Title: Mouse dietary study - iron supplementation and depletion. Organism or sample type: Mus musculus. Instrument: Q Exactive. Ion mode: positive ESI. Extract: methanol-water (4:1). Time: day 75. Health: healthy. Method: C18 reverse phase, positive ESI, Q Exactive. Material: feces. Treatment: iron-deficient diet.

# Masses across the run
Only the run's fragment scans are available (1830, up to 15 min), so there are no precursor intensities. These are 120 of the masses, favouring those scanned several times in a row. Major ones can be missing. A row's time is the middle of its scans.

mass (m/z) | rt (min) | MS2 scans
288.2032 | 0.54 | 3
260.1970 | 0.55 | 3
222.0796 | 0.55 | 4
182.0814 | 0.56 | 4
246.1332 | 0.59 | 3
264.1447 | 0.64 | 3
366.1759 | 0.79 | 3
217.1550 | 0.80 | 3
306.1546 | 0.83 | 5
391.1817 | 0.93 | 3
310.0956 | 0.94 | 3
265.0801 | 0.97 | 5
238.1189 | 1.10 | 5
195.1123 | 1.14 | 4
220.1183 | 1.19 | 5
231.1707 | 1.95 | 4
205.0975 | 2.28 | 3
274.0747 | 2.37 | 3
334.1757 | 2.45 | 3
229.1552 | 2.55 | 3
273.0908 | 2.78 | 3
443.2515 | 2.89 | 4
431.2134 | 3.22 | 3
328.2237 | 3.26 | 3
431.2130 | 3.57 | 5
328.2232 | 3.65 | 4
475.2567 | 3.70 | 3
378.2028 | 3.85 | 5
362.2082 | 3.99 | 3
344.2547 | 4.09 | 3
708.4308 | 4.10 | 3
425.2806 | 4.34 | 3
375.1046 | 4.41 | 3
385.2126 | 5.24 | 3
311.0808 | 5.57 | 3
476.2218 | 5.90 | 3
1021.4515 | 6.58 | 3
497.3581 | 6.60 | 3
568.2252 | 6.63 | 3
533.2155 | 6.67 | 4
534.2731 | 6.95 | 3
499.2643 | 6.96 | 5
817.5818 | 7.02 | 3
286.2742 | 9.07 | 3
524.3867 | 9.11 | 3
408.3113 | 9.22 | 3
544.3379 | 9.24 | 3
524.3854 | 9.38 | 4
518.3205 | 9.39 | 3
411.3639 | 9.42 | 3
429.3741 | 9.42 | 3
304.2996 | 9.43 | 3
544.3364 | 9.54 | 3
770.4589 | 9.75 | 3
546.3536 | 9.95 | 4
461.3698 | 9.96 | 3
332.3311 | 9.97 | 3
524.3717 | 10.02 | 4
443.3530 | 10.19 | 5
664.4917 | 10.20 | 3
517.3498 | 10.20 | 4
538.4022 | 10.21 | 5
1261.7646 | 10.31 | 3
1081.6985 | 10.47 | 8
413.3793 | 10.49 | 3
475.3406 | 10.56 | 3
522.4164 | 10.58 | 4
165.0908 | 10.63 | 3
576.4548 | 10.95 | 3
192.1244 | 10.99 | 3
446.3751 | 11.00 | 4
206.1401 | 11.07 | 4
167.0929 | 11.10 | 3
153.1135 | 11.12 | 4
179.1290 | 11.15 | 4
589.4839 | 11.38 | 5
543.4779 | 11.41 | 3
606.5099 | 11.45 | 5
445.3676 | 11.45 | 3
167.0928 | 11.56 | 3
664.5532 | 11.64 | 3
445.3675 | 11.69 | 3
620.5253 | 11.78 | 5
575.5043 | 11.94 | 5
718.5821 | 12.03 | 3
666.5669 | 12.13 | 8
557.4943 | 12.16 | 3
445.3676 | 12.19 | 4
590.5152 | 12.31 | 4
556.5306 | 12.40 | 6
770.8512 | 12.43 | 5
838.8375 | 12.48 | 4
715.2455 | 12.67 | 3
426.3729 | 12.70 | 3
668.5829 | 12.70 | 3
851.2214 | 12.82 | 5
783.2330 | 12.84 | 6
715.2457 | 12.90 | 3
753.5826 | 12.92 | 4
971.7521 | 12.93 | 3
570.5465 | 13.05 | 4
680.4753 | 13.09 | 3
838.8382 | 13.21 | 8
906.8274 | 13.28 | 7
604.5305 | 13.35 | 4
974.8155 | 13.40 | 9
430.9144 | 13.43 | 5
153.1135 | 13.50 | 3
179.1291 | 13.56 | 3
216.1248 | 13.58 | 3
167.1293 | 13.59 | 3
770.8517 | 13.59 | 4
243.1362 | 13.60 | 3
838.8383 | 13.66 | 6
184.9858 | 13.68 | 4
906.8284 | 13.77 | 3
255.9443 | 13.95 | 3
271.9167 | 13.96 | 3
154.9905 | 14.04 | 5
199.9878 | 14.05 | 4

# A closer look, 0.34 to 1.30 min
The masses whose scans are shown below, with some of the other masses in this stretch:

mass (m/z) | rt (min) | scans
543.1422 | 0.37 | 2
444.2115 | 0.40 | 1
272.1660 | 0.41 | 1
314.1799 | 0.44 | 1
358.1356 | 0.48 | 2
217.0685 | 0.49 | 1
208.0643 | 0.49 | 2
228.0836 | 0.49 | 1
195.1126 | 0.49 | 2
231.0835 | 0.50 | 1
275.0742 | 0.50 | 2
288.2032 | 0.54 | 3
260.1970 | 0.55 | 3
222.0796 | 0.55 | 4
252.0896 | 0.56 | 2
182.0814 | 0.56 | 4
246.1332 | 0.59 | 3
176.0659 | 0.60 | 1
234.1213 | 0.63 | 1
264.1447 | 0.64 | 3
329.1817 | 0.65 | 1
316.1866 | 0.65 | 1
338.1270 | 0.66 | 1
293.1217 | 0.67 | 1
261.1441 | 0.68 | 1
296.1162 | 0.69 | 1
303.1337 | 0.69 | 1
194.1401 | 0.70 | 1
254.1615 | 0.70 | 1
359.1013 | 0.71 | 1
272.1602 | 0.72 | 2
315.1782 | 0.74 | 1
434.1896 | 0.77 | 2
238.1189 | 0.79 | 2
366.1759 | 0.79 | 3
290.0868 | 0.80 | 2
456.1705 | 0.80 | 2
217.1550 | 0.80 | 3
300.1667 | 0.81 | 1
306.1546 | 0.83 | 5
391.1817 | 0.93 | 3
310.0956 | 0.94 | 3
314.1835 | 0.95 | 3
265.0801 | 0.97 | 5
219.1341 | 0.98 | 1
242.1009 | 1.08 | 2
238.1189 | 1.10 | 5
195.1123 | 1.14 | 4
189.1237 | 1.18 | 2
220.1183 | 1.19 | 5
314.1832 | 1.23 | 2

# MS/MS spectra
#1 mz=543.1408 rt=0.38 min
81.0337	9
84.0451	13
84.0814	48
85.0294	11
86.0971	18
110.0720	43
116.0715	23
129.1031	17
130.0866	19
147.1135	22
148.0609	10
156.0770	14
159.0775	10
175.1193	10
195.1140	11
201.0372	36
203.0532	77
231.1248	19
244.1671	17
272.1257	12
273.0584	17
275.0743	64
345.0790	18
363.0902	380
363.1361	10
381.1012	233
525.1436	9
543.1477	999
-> Small ions: 147.1135 C6H15N2O2+, 116.0715 C5H10NO2+, 84.0814 C5H10N+. Candidate ion formulas, none certain: C22H23N8O7S+ 0.08. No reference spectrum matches.

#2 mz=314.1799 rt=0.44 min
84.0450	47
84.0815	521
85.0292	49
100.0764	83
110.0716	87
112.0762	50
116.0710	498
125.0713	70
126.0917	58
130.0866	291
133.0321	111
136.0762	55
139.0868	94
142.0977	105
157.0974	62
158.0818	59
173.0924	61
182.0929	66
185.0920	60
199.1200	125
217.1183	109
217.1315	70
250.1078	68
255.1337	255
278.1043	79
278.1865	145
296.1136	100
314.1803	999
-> Small ions: 173.0924 C7H13N2O3+, 158.0818 C7H12NO3+, 157.0974 C7H13N2O2+, 142.0977 C6H12N3O+, 136.0762 C8H10NO+, 130.0866 C6H12NO2+, 126.0917 C7H12NO+, 116.0710 C5H10NO2+, 112.0762 C6H10NO+, 110.0716 C5H8N3+, 100.0764 C5H10NO+, 85.0292 C4H5O2+, 84.0815 C5H10N+, 84.0450 C4H6NO+. Often a marker: 110.0716 (histidine immonium), 84.0815 (lysine or pipecolate immonium); isomers are possible. Formula: undetermined. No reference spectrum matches.

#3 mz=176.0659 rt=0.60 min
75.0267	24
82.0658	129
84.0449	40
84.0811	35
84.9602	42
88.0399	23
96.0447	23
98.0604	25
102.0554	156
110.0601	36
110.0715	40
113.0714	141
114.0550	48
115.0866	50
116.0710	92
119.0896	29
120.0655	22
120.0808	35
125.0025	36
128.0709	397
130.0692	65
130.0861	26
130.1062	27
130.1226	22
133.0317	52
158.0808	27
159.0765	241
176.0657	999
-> Best ion formula, uncertain: C5H10N3O4+. This spectrum alone may not be enough to confirm it.

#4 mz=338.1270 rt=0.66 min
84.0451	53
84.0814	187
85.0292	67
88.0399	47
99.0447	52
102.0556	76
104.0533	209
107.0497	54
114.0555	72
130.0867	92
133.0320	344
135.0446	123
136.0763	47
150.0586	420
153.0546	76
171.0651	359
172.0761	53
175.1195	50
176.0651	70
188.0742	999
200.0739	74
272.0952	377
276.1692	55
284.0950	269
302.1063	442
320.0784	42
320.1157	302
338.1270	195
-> Best ion formula, uncertain: C13H24NO7S+. (p = 0.73).
Assigned peaks:
- 84.0451 C4H6NO+
- 84.0814 C5H10N+
- 85.0292 C4H5O2+
- 88.0399 C3H6NO2+
- 99.0447 C5H7O2+
- 102.0556 C4H8NO2+
- 104.0533 C4H10NS+
- 107.0497 C7H7O+
- 114.0555 C5H8NO2+
- 130.0867 C6H12NO2+
- 133.0320 C5H9O2S+
- 135.0446 C8H7O2+
- 136.0763 C8H10NO+
- 150.0586 C5H12NO2S+
- 153.0546 C8H9O3+
- 171.0651 C8H11O4+
- 172.0761 C11H10NO+
- 188.0742 C8H14NO2S+
- 200.0739 C9H14NO2S+
- 272.0952 C12H18NO4S+
- 284.0950 C13H18NO4S+
- 302.1063 C13H20NO5S+
- 320.1157 C13H22NO6S+
- 338.1270 C13H24NO7S+ (precursor)

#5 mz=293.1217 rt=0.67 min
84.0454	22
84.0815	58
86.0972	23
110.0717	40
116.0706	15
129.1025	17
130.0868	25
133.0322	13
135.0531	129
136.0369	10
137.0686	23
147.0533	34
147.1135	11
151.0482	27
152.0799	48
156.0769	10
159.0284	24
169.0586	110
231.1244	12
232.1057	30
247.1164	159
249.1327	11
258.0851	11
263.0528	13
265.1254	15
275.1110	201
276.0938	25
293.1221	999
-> Likely formula C11H18N4O4 ([M+Na]+, ion C11H18N4NaO4+). (p = 0.94). Likely class: Carboxylic acids and derivatives.
Assigned peaks:
- 84.0454 C4H6NO+
- 84.0815 C5H10N+
- 86.0972 C5H12N+
- 110.0717 C5H8N3+
- 116.0706 C5H10NO2+
- 129.1025 C6H13N2O+
- 130.0868 C6H12NO2+
- 135.0531 C5H8N2NaO+
- 136.0369 C5H7NNaO2+
- 137.0686 C5H10N2NaO+
- 147.0533 C6H8N2NaO+
- 147.1135 C6H15N2O2+
- 151.0482 C5H8N2NaO2+
- 152.0799 C5H11N3NaO+
- 156.0769 C6H10N3O2+
- 159.0284 C5H4N4NaO+
- 169.0586 C5H10N2NaO3+
- 232.1057 C10H15N3NaO2+
- 247.1164 C10H16N4NaO2+
- 249.1327 C10H18N4NaO2+
- 275.1110 C11H16N4NaO3+
- 293.1221 C11H18N4NaO4+ (precursor)

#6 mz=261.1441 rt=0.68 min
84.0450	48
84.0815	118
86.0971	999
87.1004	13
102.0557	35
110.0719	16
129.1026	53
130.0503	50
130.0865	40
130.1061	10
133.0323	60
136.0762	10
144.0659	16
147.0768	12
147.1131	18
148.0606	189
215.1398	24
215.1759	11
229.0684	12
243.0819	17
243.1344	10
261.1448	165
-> [M+H]+ of Leu-Glu (C11H20N2O5); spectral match. C(=O)(NC(CCC(=O)O)C(=O)O)C(N)CC(C)C Isomers are not excluded. Compound class: Organic acids and derivatives / Carboxylic acids and derivatives.
Assigned peaks:
- 84.0450 C4H6NO+
- 84.0815 C5H10N+
- 86.0971 C5H12N+
- 102.0557 C4H8NO2+
- 129.1026 C6H13N2O+
- 130.0503 C5H8NO3+
- 130.0865 C6H12NO2+
- 136.0762 C8H10NO+
- 147.0768 C5H11N2O3+
- 147.1131 C6H15N2O2+
- 148.0606 C5H10NO4+
- 215.1398 C10H19N2O3+
- 243.1344 C11H19N2O4+
- 261.1448 C11H21N2O5+ (precursor)

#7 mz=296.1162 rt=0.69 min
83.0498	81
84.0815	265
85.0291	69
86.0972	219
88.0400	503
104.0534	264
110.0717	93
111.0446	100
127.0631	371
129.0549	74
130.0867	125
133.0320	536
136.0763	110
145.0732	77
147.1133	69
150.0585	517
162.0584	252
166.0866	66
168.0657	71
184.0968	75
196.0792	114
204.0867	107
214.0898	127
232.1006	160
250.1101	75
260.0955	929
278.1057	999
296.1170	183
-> Likely formula C11H21NO6S ([M+H]+, ion C11H22NO6S+). (p = 0.94).
Assigned peaks:
- 83.0498 C5H7O+
- 84.0815 C5H10N+
- 85.0291 C4H5O2+
- 86.0972 C5H12N+
- 88.0400 C3H6NO2+
- 104.0534 C4H10NS+
- 111.0446 C6H7O2+
- 129.0549 C6H9O3+
- 130.0867 C6H12NO2+
- 133.0320 C5H9O2S+
- 136.0763 C8H10NO+
- 150.0585 C5H12NO2S+
- 162.0584 C6H12NO2S+
- 166.0866 C9H12NO2+
- 168.0657 C8H10NO3+
- 184.0968 C9H14NO3+
- 196.0792 C10H14NOS+
- 204.0867 C8H14NO5+
- 214.0898 C10H16NO2S+
- 232.1006 C10H18NO3S+
- 260.0955 C11H18NO4S+
- 278.1057 C11H20NO5S+
- 296.1170 C11H22NO6S+ (precursor)
Possible structures for C11H21NO6S [M+H]+ (probability):
- CSCCC(NCC1(O)OC(C)C(O)C1O)C(=O)O (in silico), p=0.15
- CSCCC(NC1OC(C)C(O)C(O)C1O)C(=O)O (in silico), p=0.04
- not listed, p=0.81

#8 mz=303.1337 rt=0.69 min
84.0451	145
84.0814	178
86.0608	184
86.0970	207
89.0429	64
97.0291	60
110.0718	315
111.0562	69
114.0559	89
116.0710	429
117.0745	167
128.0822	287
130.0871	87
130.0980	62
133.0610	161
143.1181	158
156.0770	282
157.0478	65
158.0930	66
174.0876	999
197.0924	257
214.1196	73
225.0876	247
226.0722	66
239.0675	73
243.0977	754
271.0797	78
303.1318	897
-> Mass differences fit C6H6 to 225.0876. Small ions: 156.0770 C6H10N3O2+, 130.0980 C5H12N3O+, 130.0871 C6H12NO2+, 128.0822 C5H10N3O+, 116.0710 C5H10NO2+, 114.0559 C5H8NO2+, 110.0718 C5H8N3+, 97.0291 C5H5O2+, 86.0970 C5H12N+, 86.0608 C4H8NO+, 84.0814 C5H10N+, 84.0451 C4H6NO+. Often a marker: 110.0718 (histidine immonium), 86.0970 (leucine or isoleucine immonium), 84.0814 (lysine or pipecolate immonium); isomers are possible. Formula: undetermined. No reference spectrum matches.

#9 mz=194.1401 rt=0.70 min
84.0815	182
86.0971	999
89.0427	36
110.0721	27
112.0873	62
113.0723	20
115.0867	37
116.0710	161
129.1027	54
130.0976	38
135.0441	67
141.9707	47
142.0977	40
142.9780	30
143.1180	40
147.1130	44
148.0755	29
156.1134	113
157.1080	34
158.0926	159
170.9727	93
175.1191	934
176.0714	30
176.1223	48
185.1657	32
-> Small ions: 129.1027 C6H13N2O+, 112.0873 C5H10N3+, 86.0971 C5H12N+. Often a marker: 86.0971 (leucine or isoleucine immonium); isomers are possible. Formula: undetermined. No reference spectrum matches.

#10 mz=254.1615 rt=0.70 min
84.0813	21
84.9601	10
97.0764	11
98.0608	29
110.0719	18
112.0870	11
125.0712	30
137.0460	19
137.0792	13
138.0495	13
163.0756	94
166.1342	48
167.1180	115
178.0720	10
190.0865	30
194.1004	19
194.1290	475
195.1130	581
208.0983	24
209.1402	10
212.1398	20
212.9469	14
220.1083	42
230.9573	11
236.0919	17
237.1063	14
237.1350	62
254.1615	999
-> Composition C11H20N5O2+; not identified further. (p = 0.98). Likely class: Carboxylic acids and derivatives.
Assigned peaks:
- 98.0608 C5H8NO+
- 125.0712 C6H9N2O+
- 166.1342 C9H16N3+
- 167.1180 C9H15N2O+
- 194.1290 C10H16N3O+
- 195.1130 C10H15N2O2+
- 237.1350 C11H17N4O2+
- 254.1615 C11H20N5O2+ (precursor)

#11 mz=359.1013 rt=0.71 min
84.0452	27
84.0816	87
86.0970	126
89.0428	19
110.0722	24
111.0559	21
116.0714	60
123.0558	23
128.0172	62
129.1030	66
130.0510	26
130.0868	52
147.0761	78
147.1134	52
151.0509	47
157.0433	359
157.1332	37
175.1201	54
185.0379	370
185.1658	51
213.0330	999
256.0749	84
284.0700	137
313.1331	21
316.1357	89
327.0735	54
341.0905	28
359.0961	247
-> Mass differences fit C2H5NO2 to 284.0700. Small ions: 147.1134 C6H15N2O2+, 147.0761 C5H11N2O3+, 130.0868 C6H12NO2+, 129.1030 C6H13N2O+, 116.0714 C5H10NO2+, 86.0970 C5H12N+, 84.0816 C5H10N+. Candidate ion formulas, none certain: C13H19N4O6S+ 0.11. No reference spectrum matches.

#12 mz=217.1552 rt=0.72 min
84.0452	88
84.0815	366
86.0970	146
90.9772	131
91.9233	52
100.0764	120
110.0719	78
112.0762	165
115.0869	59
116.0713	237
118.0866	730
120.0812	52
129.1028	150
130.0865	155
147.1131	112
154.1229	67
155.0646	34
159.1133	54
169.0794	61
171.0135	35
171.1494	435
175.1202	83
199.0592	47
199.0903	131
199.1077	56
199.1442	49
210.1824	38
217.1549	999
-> Likely formula C10H20N2O3 ([M+H]+, ion C10H21N2O3+). (p = 0.94). Likely class: Carboxylic acids and derivatives.
Assigned peaks:
- 84.0452 C4H6NO+
- 84.0815 C5H10N+
- 86.0970 C5H12N+
- 100.0764 C5H10NO+
- 112.0762 C6H10NO+
- 115.0869 C5H11N2O+
- 116.0713 C5H10NO2+
- 118.0866 C5H12NO2+
- 120.0812 C8H10N+
- 129.1028 C6H13N2O+
- 130.0865 C6H12NO2+
- 147.1131 C6H15N2O2+
- 154.1229 C9H16NO+
- 159.1133 C7H15N2O2+
- 171.1494 C9H19N2O+
- 199.1442 C10H19N2O2+
- 217.1549 C10H21N2O3+ (precursor)

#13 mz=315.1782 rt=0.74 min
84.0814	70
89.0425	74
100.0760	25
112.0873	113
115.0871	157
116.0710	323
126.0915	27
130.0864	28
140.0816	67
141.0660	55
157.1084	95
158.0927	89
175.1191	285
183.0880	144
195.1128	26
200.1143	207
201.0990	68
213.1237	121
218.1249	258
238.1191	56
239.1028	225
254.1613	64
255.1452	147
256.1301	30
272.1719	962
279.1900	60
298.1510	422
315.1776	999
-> Likely formula C12H22N6O4 ([M+H]+, ion C12H23N6O4+). (p = 0.99). Likely class: Polypeptides.
Assigned peaks:
- 84.0814 C5H10N+
- 112.0873 C5H10N3+
- 115.0871 C5H11N2O+
- 116.0710 C5H10NO2+
- 140.0816 C6H10N3O+
- 141.0660 C6H9N2O2+
- 157.1084 C6H13N4O+
- 158.0927 C6H12N3O2+
- 175.1191 C6H15N4O2+
- 183.0880 C7H11N4O2+
- 200.1143 C7H14N5O2+
- 201.0990 C7H13N4O3+
- 213.1237 C10H17N2O3+
- 218.1249 C7H16N5O3+
- 238.1191 C11H16N3O3+
- 254.1613 C11H20N5O2+
- 255.1452 C11H19N4O3+
- 272.1719 C11H22N5O3+
- 298.1510 C12H20N5O4+
- 315.1776 C12H23N6O4+ (precursor)

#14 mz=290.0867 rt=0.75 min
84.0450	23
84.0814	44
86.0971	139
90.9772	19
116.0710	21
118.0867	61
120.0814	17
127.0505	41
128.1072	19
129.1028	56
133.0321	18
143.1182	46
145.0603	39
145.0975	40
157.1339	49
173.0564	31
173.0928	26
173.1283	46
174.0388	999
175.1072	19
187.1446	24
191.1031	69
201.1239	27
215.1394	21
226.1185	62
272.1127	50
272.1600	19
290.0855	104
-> Best ion formula, uncertain: C10H13N5NaO4+. A better scan would help confirm this. (p = 0.73).
Assigned peaks:
- 84.0814 C5H10N+
- 127.0505 C5H7N2O2+
- 174.0388 C5H5N5NaO+
- 290.0855 C10H13N5NaO4+ (precursor)
Possible structures for C10H13N5O4 [M+Na]+ (probability):
- 2'-Deoxyguanosine, N=c1nc(O)c2ncn(C3CC(O)C(CO)O3)c2[nH]1, p=0.24
- not listed, p=0.76

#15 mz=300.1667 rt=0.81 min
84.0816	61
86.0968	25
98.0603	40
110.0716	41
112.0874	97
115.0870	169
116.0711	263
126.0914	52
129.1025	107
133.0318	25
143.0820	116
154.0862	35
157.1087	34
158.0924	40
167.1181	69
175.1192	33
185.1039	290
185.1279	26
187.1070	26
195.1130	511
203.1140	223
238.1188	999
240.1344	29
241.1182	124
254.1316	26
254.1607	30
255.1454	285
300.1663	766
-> Ion C12H22N5O4+; neutral C12H21N5O4, RDBE 5; structure open.
Assigned peaks:
- 84.0816 C5H10N+
- 98.0603 C5H8NO+
- 110.0716 C5H8N3+
- 112.0874 C5H10N3+
- 115.0870 C5H11N2O+
- 116.0711 C5H10NO2+
- 126.0914 C7H12NO+
- 129.1025 C6H13N2O+
- 143.0820 C6H11N2O2+
- 167.1181 C9H15N2O+
- 185.1039 C7H13N4O2+
- 195.1130 C10H15N2O2+
- 203.1140 C7H15N4O3+
- 238.1188 C11H16N3O3+
- 241.1182 C11H17N2O4+
- 255.1454 C11H19N4O3+
- 300.1663 C12H22N5O4+ (precursor)

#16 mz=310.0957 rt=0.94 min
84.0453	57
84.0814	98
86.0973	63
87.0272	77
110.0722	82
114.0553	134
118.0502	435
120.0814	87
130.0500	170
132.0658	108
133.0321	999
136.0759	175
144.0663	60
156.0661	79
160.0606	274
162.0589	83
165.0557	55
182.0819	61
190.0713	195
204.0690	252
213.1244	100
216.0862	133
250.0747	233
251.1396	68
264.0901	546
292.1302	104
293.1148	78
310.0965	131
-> Likely formula C11H19NO7S ([M+H]+, ion C11H20NO7S+). (p = 0.99). Likely class: Carboxylic acids and derivatives.
Assigned peaks:
- 84.0453 C4H6NO+
- 84.0814 C5H10N+
- 86.0973 C5H12N+
- 87.0272 C4H7S+
- 114.0553 C5H8NO2+
- 118.0502 C4H8NO3+
- 120.0814 C8H10N+
- 130.0500 C5H8NO3+
- 132.0658 C5H10NO3+
- 133.0321 C5H9O2S+
- 136.0759 C8H10NO+
- 144.0663 C6H10NO3+
- 156.0661 C7H10NO3+
- 160.0606 C6H10NO4+
- 162.0589 C6H12NO2S+
- 165.0557 C9H9O3+
- 182.0819 C9H12NO3+
- 190.0713 C7H12NO5+
- 204.0690 C8H14NO3S+
- 216.0862 C9H14NO5+
- 250.0747 C9H16NO5S+
- 264.0901 C10H18NO5S+
- 310.0965 C11H20NO7S+ (precursor)
Possible structures for C11H19NO7S [M+H]+ (probability):
- CSCCC(NC(CC(O)CC(=O)O)C(=O)O)C(=O)O (in silico), p=0.07
- CSCCC(NC(CCC(O)C(=O)O)C(=O)O)C(=O)O (in silico), p=0.04
- CSCCC(NC(C(=O)O)C(O)CCC(=O)O)C(=O)O (in silico), p=0.03
- not listed, p=0.86

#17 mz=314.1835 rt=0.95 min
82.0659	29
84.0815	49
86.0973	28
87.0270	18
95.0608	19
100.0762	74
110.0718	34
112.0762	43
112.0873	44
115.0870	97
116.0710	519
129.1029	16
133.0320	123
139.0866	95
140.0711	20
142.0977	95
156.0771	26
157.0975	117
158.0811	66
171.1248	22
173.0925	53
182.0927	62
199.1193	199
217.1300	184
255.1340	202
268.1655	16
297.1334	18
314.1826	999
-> Likely formula C13H23N5O4 ([M+H]+, ion C13H24N5O4+). (p = 0.98). Likely class: Carboxylic acids and derivatives.
Assigned peaks:
- 82.0659 C5H8N+
- 84.0815 C5H10N+
- 86.0973 C5H12N+
- 100.0762 C5H10NO+
- 110.0718 C5H8N3+
- 112.0762 C6H10NO+
- 112.0873 C5H10N3+
- 115.0870 C5H11N2O+
- 116.0710 C5H10NO2+
- 139.0866 C7H11N2O+
- 142.0977 C6H12N3O+
- 156.0771 C6H10N3O2+
- 157.0975 C7H13N2O2+
- 158.0811 C7H12NO3+
- 171.1248 C7H15N4O+
- 173.0925 C7H13N2O3+
- 182.0927 C8H12N3O2+
- 199.1193 C8H15N4O2+
- 217.1300 C8H17N4O3+
- 255.1340 C12H19N2O4+
- 314.1826 C13H24N5O4+ (precursor)
Possible structures for C13H23N5O4 [M+H]+ (probability):
- NC(N)=NCCCCC(=O)NCC(=O)N1CCCC1C(=O)O (in silico), p=0.20
- not listed, p=0.80

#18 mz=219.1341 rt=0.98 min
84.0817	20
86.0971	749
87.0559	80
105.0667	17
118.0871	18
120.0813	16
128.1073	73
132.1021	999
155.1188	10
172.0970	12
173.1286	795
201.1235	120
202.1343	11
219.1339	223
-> [M+H]+, C9H18N2O4, CC(C)CC(NC(=O)C(N)CO)C(=O)O, Serylleucine [level 2] Regioisomers cannot be ruled out by MS2. Compound class: Carboxylic acids and derivatives.
Assigned peaks:
- 86.0971 C5H12N+
- 87.0559 C3H7N2O+
- 132.1021 C6H14NO2+
- 155.1188 C8H15N2O+
- 173.1286 C8H17N2O2+
- 201.1235 C9H17N2O3+
- 219.1339 C9H19N2O4+ (precursor)

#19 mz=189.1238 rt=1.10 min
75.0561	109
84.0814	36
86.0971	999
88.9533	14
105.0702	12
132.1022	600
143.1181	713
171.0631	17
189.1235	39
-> Likely formula C8H16N2O3 ([M+H]+, ion C8H17N2O3+). (p = 0.98). Likely class: Carboxylic acids and derivatives.
Assigned peaks:
- 75.0561 C2H7N2O+
- 86.0971 C5H12N+
- 132.1022 C6H14NO2+
- 143.1181 C7H15N2O+
- 189.1235 C8H17N2O3+ (precursor)
Possible structures for C8H16N2O3 [M+H]+ (probability):
- Gly-Ile, CCC(C)C(NC(=O)CN)C(=O)O, p=0.16
- Gly-Leu, CC(C)CC(NC(=O)CN)C(=O)O, p=0.12
- not listed, p=0.72

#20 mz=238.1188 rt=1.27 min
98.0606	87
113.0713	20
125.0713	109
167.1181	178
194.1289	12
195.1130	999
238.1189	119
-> Formula only (level 4): C11H15N3O3, [M+H]+.
Assigned peaks:
- 98.0606 C5H8NO+
- 125.0713 C6H9N2O+
- 167.1181 C9H15N2O+
- 195.1130 C10H15N2O2+
- 238.1189 C11H16N3O3+ (precursor)

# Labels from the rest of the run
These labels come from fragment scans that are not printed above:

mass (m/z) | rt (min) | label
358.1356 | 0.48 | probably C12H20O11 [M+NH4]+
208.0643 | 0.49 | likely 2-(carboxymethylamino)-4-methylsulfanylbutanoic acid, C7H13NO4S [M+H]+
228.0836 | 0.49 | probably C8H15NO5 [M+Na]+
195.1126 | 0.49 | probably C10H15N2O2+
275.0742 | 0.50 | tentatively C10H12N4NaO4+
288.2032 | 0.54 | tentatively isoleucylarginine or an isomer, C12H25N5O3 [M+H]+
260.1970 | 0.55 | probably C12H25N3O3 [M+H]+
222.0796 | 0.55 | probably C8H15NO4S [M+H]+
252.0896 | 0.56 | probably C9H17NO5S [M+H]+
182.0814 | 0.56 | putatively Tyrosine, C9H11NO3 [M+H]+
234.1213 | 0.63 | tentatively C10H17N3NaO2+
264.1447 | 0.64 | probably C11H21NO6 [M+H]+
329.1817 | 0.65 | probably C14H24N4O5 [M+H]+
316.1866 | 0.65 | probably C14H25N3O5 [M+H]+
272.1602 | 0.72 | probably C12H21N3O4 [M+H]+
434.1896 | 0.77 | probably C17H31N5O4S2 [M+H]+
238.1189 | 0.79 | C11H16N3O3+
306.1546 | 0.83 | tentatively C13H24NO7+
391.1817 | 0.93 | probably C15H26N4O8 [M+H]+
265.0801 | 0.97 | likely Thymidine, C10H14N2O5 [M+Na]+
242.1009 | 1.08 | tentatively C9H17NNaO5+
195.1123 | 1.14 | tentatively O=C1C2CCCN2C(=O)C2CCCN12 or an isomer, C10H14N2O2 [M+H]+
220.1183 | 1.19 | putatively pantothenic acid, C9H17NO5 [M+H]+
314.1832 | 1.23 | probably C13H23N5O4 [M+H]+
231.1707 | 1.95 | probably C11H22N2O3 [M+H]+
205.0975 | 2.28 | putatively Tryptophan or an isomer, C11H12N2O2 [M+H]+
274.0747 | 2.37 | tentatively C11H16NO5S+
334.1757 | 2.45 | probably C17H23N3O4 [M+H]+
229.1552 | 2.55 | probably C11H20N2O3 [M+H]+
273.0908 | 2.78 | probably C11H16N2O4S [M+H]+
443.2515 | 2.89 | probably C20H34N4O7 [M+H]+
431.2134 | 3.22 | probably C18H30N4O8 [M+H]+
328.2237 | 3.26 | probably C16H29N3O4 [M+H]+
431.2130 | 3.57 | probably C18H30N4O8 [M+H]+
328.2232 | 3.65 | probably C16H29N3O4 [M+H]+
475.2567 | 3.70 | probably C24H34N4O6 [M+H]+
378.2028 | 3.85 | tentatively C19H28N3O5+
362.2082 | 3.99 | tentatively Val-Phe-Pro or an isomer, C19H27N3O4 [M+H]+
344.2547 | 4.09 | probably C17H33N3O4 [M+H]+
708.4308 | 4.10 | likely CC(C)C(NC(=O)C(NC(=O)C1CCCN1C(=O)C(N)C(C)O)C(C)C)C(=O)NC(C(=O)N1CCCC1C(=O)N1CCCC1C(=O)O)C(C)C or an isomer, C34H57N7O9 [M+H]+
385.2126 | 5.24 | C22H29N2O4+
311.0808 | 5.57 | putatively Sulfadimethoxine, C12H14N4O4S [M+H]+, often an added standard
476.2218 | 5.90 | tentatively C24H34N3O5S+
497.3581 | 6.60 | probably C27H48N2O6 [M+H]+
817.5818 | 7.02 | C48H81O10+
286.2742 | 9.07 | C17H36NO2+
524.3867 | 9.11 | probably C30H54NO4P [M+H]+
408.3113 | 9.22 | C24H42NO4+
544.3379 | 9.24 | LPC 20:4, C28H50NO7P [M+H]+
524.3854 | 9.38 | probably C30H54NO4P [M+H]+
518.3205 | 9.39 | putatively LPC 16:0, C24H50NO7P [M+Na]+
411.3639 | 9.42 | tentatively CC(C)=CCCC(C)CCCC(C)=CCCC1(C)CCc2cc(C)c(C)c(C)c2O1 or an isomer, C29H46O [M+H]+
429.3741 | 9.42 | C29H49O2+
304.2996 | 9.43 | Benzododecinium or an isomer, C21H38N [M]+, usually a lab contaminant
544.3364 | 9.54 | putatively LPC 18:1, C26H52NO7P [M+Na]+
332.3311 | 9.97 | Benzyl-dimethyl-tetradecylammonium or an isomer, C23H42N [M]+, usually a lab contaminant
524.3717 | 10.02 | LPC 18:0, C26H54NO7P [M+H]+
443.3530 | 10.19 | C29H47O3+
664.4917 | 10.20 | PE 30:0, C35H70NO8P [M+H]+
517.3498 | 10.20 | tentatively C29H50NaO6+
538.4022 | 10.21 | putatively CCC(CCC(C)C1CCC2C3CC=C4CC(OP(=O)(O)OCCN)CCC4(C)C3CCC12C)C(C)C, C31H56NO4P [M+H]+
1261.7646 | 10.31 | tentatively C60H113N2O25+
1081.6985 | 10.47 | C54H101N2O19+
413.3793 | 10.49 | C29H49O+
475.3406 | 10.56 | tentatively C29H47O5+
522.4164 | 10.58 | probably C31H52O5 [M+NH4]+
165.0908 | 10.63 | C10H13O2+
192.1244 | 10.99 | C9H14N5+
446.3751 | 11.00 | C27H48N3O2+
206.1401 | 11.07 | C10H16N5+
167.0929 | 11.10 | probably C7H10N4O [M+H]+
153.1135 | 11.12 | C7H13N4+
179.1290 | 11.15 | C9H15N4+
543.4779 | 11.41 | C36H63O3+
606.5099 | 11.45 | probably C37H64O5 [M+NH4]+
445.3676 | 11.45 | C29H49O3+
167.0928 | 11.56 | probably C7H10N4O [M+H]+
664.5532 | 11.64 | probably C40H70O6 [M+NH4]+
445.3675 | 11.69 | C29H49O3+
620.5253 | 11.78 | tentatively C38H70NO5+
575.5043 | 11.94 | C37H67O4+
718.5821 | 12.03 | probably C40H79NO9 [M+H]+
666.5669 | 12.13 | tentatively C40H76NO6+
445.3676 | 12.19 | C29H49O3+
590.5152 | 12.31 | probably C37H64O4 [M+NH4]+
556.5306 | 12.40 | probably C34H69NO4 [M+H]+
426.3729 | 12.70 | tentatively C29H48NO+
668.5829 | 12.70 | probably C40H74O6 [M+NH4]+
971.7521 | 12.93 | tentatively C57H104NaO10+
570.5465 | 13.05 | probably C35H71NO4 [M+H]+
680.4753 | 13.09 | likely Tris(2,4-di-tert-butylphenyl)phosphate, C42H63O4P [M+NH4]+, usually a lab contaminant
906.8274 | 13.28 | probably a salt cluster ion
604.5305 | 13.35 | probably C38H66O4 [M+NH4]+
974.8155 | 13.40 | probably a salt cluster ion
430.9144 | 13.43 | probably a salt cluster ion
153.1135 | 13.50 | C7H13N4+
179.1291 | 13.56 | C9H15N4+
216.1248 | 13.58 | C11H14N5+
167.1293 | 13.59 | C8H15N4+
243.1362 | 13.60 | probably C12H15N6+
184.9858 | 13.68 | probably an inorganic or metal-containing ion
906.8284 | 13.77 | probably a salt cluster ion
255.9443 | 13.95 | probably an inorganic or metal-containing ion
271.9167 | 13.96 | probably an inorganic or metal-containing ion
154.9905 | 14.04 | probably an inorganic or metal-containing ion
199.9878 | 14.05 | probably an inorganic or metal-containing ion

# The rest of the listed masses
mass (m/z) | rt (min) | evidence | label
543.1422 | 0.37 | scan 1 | not assigned
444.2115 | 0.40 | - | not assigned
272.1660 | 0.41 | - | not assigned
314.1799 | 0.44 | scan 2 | not assigned
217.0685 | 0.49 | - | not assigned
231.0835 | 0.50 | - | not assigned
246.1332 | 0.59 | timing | probably [M+H-H2O]+ of the molecule that gives 264.1447 (C11H21NO6)
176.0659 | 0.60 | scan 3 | tentatively C5H10N3O4+
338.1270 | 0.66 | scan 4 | tentatively C13H24NO7S+
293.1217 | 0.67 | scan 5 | probably C11H18N4O4 [M+Na]+
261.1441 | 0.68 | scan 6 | putatively Leu-Glu or an isomer, C11H20N2O5 [M+H]+
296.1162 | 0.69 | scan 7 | probably C11H21NO6S [M+H]+
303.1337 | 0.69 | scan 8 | not assigned
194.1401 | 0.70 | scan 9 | not assigned
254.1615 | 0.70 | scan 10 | C11H20N5O2+
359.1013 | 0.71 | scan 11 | not assigned
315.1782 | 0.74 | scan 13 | probably C12H22N6O4 [M+H]+
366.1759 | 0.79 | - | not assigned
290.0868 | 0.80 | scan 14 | tentatively C10H13N5NaO4+
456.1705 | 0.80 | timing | probably [M+Na]+ of the molecule that gives 434.1896 (C17H31N5O4S2)
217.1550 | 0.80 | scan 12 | probably C10H20N2O3 [M+H]+
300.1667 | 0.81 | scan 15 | C12H22N5O4+
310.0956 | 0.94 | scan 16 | probably C11H19NO7S [M+H]+
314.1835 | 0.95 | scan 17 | probably C13H23N5O4 [M+H]+
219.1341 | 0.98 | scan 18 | putatively Serylleucine or an isomer, C9H18N2O4 [M+H]+
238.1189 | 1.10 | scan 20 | probably C11H15N3O3 [M+H]+
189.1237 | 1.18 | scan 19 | probably C8H16N2O3 [M+H]+
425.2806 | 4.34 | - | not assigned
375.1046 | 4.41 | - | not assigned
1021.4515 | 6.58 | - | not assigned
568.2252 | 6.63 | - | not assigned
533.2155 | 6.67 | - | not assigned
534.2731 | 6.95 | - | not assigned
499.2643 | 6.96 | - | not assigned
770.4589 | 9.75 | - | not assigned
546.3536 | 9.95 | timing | probably [M+Na]+ of the molecule that gives 524.3717 (LPC 18:0)
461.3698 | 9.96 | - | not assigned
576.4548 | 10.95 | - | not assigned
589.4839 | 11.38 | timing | probably [M+H]+ of the molecule that gives 606.5099 (C37H64O5)
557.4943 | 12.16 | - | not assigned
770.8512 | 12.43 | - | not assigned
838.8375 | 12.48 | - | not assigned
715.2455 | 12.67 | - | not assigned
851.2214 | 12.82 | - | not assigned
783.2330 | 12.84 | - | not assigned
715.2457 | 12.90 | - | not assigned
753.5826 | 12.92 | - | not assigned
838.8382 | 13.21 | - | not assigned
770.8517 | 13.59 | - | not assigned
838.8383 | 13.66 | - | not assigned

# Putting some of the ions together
- At 0.64 min, 2 masses probably come from one molecule, C11H21NO6: 264.1447 [M+H]+ and 246.1332 [M+H-H2O]+.
- At 0.77 min, 2 masses probably come from one molecule, C17H31N5O4S2: 434.1896 [M+H]+ and 456.1705 [M+Na]+.
- At 10.02 min, 2 masses probably come from one molecule, LPC 18:0 (C26H54NO7P): 524.3717 [M+H]+ and 546.3536 [M+Na]+.
- At 11.45 min, 2 masses probably come from one molecule, C37H64O5: 606.5099 [M+NH4]+ and 589.4839 [M+H]+.